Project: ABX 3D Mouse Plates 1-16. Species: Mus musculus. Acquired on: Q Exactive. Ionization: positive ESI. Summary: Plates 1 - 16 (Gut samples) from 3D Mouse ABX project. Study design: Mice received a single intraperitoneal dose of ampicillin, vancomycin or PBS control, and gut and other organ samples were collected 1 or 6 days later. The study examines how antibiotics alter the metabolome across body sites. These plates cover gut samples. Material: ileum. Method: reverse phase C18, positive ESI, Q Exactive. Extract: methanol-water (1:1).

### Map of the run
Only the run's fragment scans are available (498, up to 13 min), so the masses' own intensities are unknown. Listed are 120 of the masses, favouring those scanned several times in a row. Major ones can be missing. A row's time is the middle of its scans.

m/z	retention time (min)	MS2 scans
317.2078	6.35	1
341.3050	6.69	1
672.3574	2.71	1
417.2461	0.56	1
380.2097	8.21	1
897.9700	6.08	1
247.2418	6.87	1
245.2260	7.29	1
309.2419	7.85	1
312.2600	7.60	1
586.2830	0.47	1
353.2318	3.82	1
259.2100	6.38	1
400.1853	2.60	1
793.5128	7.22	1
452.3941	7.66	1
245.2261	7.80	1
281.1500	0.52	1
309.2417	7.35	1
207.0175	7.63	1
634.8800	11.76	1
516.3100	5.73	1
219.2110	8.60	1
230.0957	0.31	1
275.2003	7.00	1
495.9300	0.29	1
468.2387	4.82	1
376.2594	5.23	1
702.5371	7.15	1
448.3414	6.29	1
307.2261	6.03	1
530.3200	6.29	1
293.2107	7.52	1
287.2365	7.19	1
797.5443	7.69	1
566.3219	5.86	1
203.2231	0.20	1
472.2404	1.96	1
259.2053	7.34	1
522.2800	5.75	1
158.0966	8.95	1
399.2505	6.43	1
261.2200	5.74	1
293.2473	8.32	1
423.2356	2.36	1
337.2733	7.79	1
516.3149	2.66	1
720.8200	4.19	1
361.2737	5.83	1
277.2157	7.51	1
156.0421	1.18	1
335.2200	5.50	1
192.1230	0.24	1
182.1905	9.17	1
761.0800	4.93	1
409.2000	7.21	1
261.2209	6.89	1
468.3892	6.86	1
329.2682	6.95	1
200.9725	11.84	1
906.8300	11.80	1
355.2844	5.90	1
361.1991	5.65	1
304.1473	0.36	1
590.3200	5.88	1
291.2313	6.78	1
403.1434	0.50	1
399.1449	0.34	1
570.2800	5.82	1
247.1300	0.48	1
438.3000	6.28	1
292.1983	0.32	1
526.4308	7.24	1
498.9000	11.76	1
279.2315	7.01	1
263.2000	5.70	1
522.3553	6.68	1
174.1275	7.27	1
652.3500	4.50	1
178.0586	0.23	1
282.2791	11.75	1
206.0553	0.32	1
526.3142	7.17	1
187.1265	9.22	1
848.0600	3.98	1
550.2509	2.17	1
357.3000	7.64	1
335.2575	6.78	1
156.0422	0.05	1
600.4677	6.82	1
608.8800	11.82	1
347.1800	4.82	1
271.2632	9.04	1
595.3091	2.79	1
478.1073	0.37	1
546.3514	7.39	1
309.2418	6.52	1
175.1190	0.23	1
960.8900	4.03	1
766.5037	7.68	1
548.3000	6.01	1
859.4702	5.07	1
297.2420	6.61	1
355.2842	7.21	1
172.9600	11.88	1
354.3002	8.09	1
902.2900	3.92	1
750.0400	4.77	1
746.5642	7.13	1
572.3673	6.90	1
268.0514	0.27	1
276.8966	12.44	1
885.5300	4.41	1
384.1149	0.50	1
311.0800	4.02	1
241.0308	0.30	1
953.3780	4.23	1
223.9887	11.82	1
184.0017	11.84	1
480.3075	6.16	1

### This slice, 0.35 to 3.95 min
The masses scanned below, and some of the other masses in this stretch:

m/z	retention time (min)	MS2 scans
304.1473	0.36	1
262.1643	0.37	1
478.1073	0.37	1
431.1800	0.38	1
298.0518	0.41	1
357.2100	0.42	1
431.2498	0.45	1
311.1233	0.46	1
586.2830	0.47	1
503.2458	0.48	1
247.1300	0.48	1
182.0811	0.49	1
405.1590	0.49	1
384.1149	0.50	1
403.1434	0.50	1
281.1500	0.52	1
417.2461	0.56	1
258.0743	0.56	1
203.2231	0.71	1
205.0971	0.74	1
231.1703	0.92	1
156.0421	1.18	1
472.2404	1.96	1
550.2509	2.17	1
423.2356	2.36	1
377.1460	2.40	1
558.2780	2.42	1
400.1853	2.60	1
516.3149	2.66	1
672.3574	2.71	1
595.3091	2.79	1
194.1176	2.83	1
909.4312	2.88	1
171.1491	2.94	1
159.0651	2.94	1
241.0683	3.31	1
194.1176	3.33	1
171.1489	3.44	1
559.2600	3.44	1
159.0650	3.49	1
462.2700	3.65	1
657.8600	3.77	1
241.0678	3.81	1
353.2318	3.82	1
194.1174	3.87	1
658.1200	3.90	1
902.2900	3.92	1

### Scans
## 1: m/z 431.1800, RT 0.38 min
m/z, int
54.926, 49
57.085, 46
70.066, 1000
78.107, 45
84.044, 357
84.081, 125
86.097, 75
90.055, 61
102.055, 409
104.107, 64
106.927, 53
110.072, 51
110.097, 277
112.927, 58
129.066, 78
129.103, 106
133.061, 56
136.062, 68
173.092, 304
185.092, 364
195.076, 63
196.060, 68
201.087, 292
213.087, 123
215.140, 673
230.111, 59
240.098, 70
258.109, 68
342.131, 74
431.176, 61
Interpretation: By mass alone: 173.092 C7H13N2O3+, 136.062 C5H6N5+, 129.103 C6H13N2O+, 129.066 C5H9N2O2+, 110.097 C7H12N+, 104.107 C5H14NO+, 102.055 C4H8NO2+, 90.055 C3H8NO2+, 86.097 C5H12N+, 84.081 C5H10N+, 84.044 C4H6NO+, 70.066 C4H8N+. Possible markers: 84.044 (glutamate or glutamine fragment), 70.066 (proline immonium). Candidate ion formulas, none certain: C22H27N2O7+, score 0.14.

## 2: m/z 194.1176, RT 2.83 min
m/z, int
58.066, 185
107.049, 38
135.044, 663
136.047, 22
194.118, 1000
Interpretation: [M]+ of C11H16NO2; best candidate, uncertain: (4-carboxyphenyl)methyl-trimethylazanium, C[N+](C)(C)Cc1ccc(C(=O)O)cc1. (p = 0.58).
Ranked candidates for C11H16NO2 [M]+: (4-carboxyphenyl)methyl-trimethylazanium, C[N+](C)(C)Cc1ccc(C(=O)O)cc1 (58%) | (3-carboxyphenyl)methyl-trimethylazanium, C[N+](C)(C)Cc1cccc(C(=O)O)c1 (6%) | not listed (36%)
Peak formulas, by exact mass: 58.066 = C3H8N+ | 107.049 = C7H7O+ | 135.044 = C8H7O2+ | 194.118 = C11H16NO2+ precursor

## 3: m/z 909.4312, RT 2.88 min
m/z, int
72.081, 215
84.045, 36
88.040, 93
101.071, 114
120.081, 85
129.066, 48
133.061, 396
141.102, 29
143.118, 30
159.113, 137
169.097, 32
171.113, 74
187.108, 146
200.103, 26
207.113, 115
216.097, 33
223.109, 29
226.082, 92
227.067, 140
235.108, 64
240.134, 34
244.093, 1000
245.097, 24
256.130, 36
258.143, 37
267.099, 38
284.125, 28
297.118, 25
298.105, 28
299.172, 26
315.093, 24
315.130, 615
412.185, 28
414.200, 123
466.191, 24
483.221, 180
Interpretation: Tentative composition C39H61N10O15+. (p = 0.54).
Peak formulas, by exact mass: 72.081 = C4H10N+ | 88.040 = C3H6NO2+ | 101.071 = C4H9N2O+ | 120.081 = C8H10N+ | 129.066 = C5H9N2O2+ | 133.061 = C4H9N2O3+ | 159.113 = C7H15N2O2+ | 171.113 = C8H15N2O2+ | 187.108 = C8H15N2O3+ | 207.113 = C11H15N2O2+ | 226.082 = C9H12N3O4+ | 235.108 = C12H15N2O3+ | 244.093 = C9H14N3O5+

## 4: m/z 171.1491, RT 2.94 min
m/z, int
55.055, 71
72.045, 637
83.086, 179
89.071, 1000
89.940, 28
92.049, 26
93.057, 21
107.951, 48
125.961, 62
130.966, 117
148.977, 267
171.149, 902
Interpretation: [M+H]+ of C9H18N2O; best candidate, uncertain: 3-Cyclohexyl-1,1-dimethylurea, CN(C)C(=O)NC1CCCCC1. (p = 0.58).
Ranked candidates for C9H18N2O [M+H]+: 3-Cyclohexyl-1,1-dimethylurea, CN(C)C(=O)NC1CCCCC1 (58%) | not listed (42%)
Peak formulas, by exact mass: 55.055 = C4H7+ | 72.045 = C3H6NO+ | 83.086 = C6H11+ | 89.071 = C3H9N2O+ | 171.149 = C9H19N2O+ precursor

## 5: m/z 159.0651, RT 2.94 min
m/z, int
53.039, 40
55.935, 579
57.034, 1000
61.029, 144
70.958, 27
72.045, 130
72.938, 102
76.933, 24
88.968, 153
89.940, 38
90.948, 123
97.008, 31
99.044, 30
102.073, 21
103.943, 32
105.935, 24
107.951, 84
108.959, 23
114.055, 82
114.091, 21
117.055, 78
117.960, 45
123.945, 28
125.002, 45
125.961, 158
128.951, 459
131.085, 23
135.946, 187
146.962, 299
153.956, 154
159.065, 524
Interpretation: Tentative composition C7H11O4+.

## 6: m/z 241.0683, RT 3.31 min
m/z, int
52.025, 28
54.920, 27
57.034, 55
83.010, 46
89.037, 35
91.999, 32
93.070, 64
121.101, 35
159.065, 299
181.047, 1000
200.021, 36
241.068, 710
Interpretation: [M+Na]+ of C9H14O6; best candidate, uncertain: triacetin, CC(=O)OCC(COC(C)=O)OC(C)=O. (p = 0.68).
Ranked candidates for C9H14O6 [M+Na]+: triacetin, CC(=O)OCC(COC(C)=O)OC(C)=O (68%) | not listed (32%)
Peak formulas, by exact mass: 57.034 = C3H5O+ | 83.010 = C2H4NaO2+ | 93.070 = C7H9+ | 159.065 = C7H11O4+ | 181.047 = C7H10NaO4+ | 241.068 = C9H14NaO6+ precursor

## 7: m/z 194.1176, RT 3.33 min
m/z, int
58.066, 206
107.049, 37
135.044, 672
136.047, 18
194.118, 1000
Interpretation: [M]+ of C11H16NO2; best candidate, uncertain: (4-carboxyphenyl)methyl-trimethylazanium, C[N+](C)(C)Cc1ccc(C(=O)O)cc1. (p = 0.58).
Ranked candidates for C11H16NO2 [M]+: (4-carboxyphenyl)methyl-trimethylazanium, C[N+](C)(C)Cc1ccc(C(=O)O)cc1 (58%) | (3-carboxyphenyl)methyl-trimethylazanium, C[N+](C)(C)Cc1cccc(C(=O)O)c1 (6%) | not listed (36%)
Peak formulas, by exact mass: 58.066 = C3H8N+ | 107.049 = C7H7O+ | 135.044 = C8H7O2+ | 194.118 = C11H16NO2+ precursor

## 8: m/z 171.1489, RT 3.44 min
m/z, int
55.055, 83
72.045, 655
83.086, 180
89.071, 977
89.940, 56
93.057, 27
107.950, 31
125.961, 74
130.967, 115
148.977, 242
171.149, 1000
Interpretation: [M+H]+ of C9H18N2O; best candidate, uncertain: 3-Cyclohexyl-1,1-dimethylurea, CN(C)C(=O)NC1CCCCC1. (p = 0.57).
Ranked candidates for C9H18N2O [M+H]+: 3-Cyclohexyl-1,1-dimethylurea, CN(C)C(=O)NC1CCCCC1 (57%) | not listed (43%)
Peak formulas, by exact mass: 55.055 = C4H7+ | 72.045 = C3H6NO+ | 83.086 = C6H11+ | 89.071 = C3H9N2O+ | 171.149 = C9H19N2O+ precursor

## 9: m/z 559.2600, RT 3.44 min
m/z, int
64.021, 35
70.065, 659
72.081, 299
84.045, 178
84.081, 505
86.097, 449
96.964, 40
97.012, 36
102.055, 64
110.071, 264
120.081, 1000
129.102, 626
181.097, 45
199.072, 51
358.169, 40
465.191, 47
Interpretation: By mass alone: 129.102 C6H13N2O+, 120.081 C8H10N+, 110.071 C5H8N3+, 102.055 C4H8NO2+, 86.097 C5H12N+, 84.081 C5H10N+, 84.045 C4H6NO+, 72.081 C4H10N+, 70.065 C4H8N+. Possible markers: 120.081 (phenylalanine immonium), 110.071 (histidine immonium), 86.097 (leucine or isoleucine immonium). Candidate ion formulas, none certain: C24H39N4O11+, score 0.18.

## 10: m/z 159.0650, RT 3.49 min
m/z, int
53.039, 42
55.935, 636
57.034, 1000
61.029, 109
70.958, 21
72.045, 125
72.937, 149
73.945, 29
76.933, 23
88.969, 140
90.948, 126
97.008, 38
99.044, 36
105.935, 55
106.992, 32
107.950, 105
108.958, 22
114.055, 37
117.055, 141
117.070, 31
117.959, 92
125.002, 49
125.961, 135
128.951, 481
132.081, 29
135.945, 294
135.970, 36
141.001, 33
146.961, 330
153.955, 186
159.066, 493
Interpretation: Tentative composition C7H11O4+.

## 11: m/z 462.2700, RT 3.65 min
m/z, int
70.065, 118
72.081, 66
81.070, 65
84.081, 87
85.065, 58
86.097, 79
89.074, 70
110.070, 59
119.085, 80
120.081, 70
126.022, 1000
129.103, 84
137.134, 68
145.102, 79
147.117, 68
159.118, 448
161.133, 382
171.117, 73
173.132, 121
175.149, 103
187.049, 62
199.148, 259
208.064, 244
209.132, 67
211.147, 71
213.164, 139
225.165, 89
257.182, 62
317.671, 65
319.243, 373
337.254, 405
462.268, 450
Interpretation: By mass alone: 173.132 C13H17+, 171.117 C13H15+, 161.133 C12H17+, 147.117 C11H15+, 120.081 C8H10N+, 119.085 C9H11+, 86.097 C5H12N+, 85.065 C5H9O+, 84.081 C5H10N+, 81.070 C6H9+, 72.081 C4H10N+, 70.065 C4H8N+.

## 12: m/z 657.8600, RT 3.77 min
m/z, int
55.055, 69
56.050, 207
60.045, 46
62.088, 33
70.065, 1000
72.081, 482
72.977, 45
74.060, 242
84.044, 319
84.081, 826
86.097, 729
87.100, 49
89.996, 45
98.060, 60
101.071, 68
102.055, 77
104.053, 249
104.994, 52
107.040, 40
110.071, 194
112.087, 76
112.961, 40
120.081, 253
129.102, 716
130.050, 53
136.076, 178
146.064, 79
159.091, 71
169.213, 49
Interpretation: By mass alone: 159.091 C10H11N2+, 136.076 C8H10NO+, 130.050 C5H8NO3+, 129.102 C6H13N2O+, 120.081 C8H10N+, 112.087 C5H10N3+, 110.071 C5H8N3+, 102.055 C4H8NO2+, 101.071 C4H9N2O+, 98.060 C5H8NO+, 86.097 C5H12N+, 84.081 C5H10N+, 84.044 C4H6NO+, 74.060 C3H8NO+, 72.081 C4H10N+, 70.065 C4H8N+, 56.050 C3H6N+, 55.055 C4H7+. Possible markers: 136.076 (tyrosine immonium), 120.081 (phenylalanine immonium), 110.071 (histidine immonium).

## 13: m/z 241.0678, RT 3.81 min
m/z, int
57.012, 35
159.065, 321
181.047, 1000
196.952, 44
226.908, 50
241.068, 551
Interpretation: Likely triacetin, CC(=O)OCC(COC(C)=O)OC(C)=O or a close isomer (C9H14O6, [M+Na]+). (p = 0.81).
Ranked candidates for C9H14O6 [M+Na]+: triacetin, CC(=O)OCC(COC(C)=O)OC(C)=O (44%) | dimethyl 3-acetyloxypentanedioate, COC(=O)CC(CC(=O)OC)OC(C)=O (5%) | not listed (51%)
Peak formulas, by exact mass: 159.065 = C7H11O4+ | 181.047 = C7H10NaO4+ | 241.068 = C9H14NaO6+ precursor

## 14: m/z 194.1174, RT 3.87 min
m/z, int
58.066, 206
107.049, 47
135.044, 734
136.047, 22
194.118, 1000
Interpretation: [M]+ of C11H16NO2; best candidate, uncertain: (4-carboxyphenyl)methyl-trimethylazanium, C[N+](C)(C)Cc1ccc(C(=O)O)cc1. (p = 0.58).
Ranked candidates for C11H16NO2 [M]+: (4-carboxyphenyl)methyl-trimethylazanium, C[N+](C)(C)Cc1ccc(C(=O)O)cc1 (58%) | (3-carboxyphenyl)methyl-trimethylazanium, C[N+](C)(C)Cc1cccc(C(=O)O)c1 (6%) | not listed (36%)
Peak formulas, by exact mass: 58.066 = C3H8N+ | 107.049 = C7H7O+ | 135.044 = C8H7O2+ | 194.118 = C11H16NO2+ precursor

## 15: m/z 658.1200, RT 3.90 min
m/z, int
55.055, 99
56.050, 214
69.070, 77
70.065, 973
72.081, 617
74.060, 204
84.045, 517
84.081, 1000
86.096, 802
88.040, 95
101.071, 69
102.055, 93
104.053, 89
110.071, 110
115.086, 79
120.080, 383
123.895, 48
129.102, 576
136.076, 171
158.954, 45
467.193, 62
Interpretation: By mass alone: 136.076 C8H10NO+, 129.102 C6H13N2O+, 120.080 C8H10N+, 115.086 C5H11N2O+, 110.071 C5H8N3+, 102.055 C4H8NO2+, 101.071 C4H9N2O+, 88.040 C3H6NO2+, 86.096 C5H12N+, 84.081 C5H10N+, 84.045 C4H6NO+, 74.060 C3H8NO+, 72.081 C4H10N+, 70.065 C4H8N+, 69.070 C5H9+, 56.050 C3H6N+, 55.055 C4H7+. Possible markers: 136.076 (tyrosine immonium), 120.080 (phenylalanine immonium), 86.096 (leucine or isoleucine immonium). Candidate ion formulas, none certain: C21H28N3O21+, score 0.14.

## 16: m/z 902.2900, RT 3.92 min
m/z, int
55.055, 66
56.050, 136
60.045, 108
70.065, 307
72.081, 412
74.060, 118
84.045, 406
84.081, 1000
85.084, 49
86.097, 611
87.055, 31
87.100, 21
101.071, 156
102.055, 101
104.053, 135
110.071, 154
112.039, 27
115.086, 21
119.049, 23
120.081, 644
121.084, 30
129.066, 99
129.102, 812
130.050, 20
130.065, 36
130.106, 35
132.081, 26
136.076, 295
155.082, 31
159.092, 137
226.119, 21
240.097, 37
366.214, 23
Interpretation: By mass alone: 159.092 C10H11N2+, 136.076 C8H10NO+, 129.102 C6H13N2O+, 129.066 C5H9N2O2+, 120.081 C8H10N+, 110.071 C5H8N3+, 102.055 C4H8NO2+, 101.071 C4H9N2O+, 86.097 C5H12N+, 84.081 C5H10N+, 84.045 C4H6NO+, 74.060 C3H8NO+, 72.081 C4H10N+, 70.065 C4H8N+, 60.045 C2H6NO+, 56.050 C3H6N+, 55.055 C4H7+. Possible markers: 136.076 (tyrosine immonium), 120.081 (phenylalanine immonium), 110.071 (histidine immonium).

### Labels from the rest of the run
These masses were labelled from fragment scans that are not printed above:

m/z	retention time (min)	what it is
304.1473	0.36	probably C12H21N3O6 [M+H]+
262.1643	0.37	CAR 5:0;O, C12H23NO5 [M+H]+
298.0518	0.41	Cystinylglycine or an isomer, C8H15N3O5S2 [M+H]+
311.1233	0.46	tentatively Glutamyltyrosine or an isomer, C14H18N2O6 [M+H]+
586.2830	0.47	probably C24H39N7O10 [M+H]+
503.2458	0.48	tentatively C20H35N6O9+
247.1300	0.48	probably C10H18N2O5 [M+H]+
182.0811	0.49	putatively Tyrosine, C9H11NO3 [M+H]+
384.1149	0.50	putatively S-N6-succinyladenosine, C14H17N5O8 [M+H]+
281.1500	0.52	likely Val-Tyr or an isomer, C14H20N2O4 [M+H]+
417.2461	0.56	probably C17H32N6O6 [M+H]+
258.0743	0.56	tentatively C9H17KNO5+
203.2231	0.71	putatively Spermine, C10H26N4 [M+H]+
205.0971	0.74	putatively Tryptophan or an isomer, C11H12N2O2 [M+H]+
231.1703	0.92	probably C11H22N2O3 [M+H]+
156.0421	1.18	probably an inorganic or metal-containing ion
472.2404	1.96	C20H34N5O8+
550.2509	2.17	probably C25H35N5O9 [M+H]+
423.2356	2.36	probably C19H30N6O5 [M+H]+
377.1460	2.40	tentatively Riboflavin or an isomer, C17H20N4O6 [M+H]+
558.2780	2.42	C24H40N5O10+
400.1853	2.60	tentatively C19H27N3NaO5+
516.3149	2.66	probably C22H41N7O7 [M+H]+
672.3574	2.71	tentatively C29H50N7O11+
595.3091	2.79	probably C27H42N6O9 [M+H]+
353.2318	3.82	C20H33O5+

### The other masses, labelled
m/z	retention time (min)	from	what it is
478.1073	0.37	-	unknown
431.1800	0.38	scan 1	unknown
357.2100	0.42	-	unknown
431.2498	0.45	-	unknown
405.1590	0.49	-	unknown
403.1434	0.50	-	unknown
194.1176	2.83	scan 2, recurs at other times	tentatively (4-carboxyphenyl)methyl-trimethylazanium, C11H16NO2 [M]+, usually a lab contaminant (perhaps background, or a peak's tail)
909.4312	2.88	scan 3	tentatively C39H61N10O15+
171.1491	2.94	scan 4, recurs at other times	tentatively 3-Cyclohexyl-1,1-dimethylurea, C9H18N2O [M+H]+ (perhaps background, or a peak's tail)
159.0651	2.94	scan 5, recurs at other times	tentatively C7H11O4+ (perhaps background, or a peak's tail)
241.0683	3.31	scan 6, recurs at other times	tentatively triacetin, C9H14O6 [M+Na]+ (perhaps background, or a peak's tail)
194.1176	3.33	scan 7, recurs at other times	tentatively (4-carboxyphenyl)methyl-trimethylazanium, C11H16NO2 [M]+, usually a lab contaminant (perhaps background, or a peak's tail)
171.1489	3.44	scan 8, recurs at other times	tentatively 3-Cyclohexyl-1,1-dimethylurea, C9H18N2O [M+H]+ (perhaps background, or a peak's tail)
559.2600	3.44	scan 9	unknown
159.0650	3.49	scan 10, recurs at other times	tentatively C7H11O4+ (perhaps background, or a peak's tail)
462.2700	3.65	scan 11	unknown
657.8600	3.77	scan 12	unknown
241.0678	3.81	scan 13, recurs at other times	likely triacetin or an isomer, C9H14O6 [M+Na]+ (perhaps background, or a peak's tail)
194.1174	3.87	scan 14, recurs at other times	tentatively (4-carboxyphenyl)methyl-trimethylazanium, C11H16NO2 [M]+, usually a lab contaminant (perhaps background, or a peak's tail)
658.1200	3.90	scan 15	unknown
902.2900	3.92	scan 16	unknown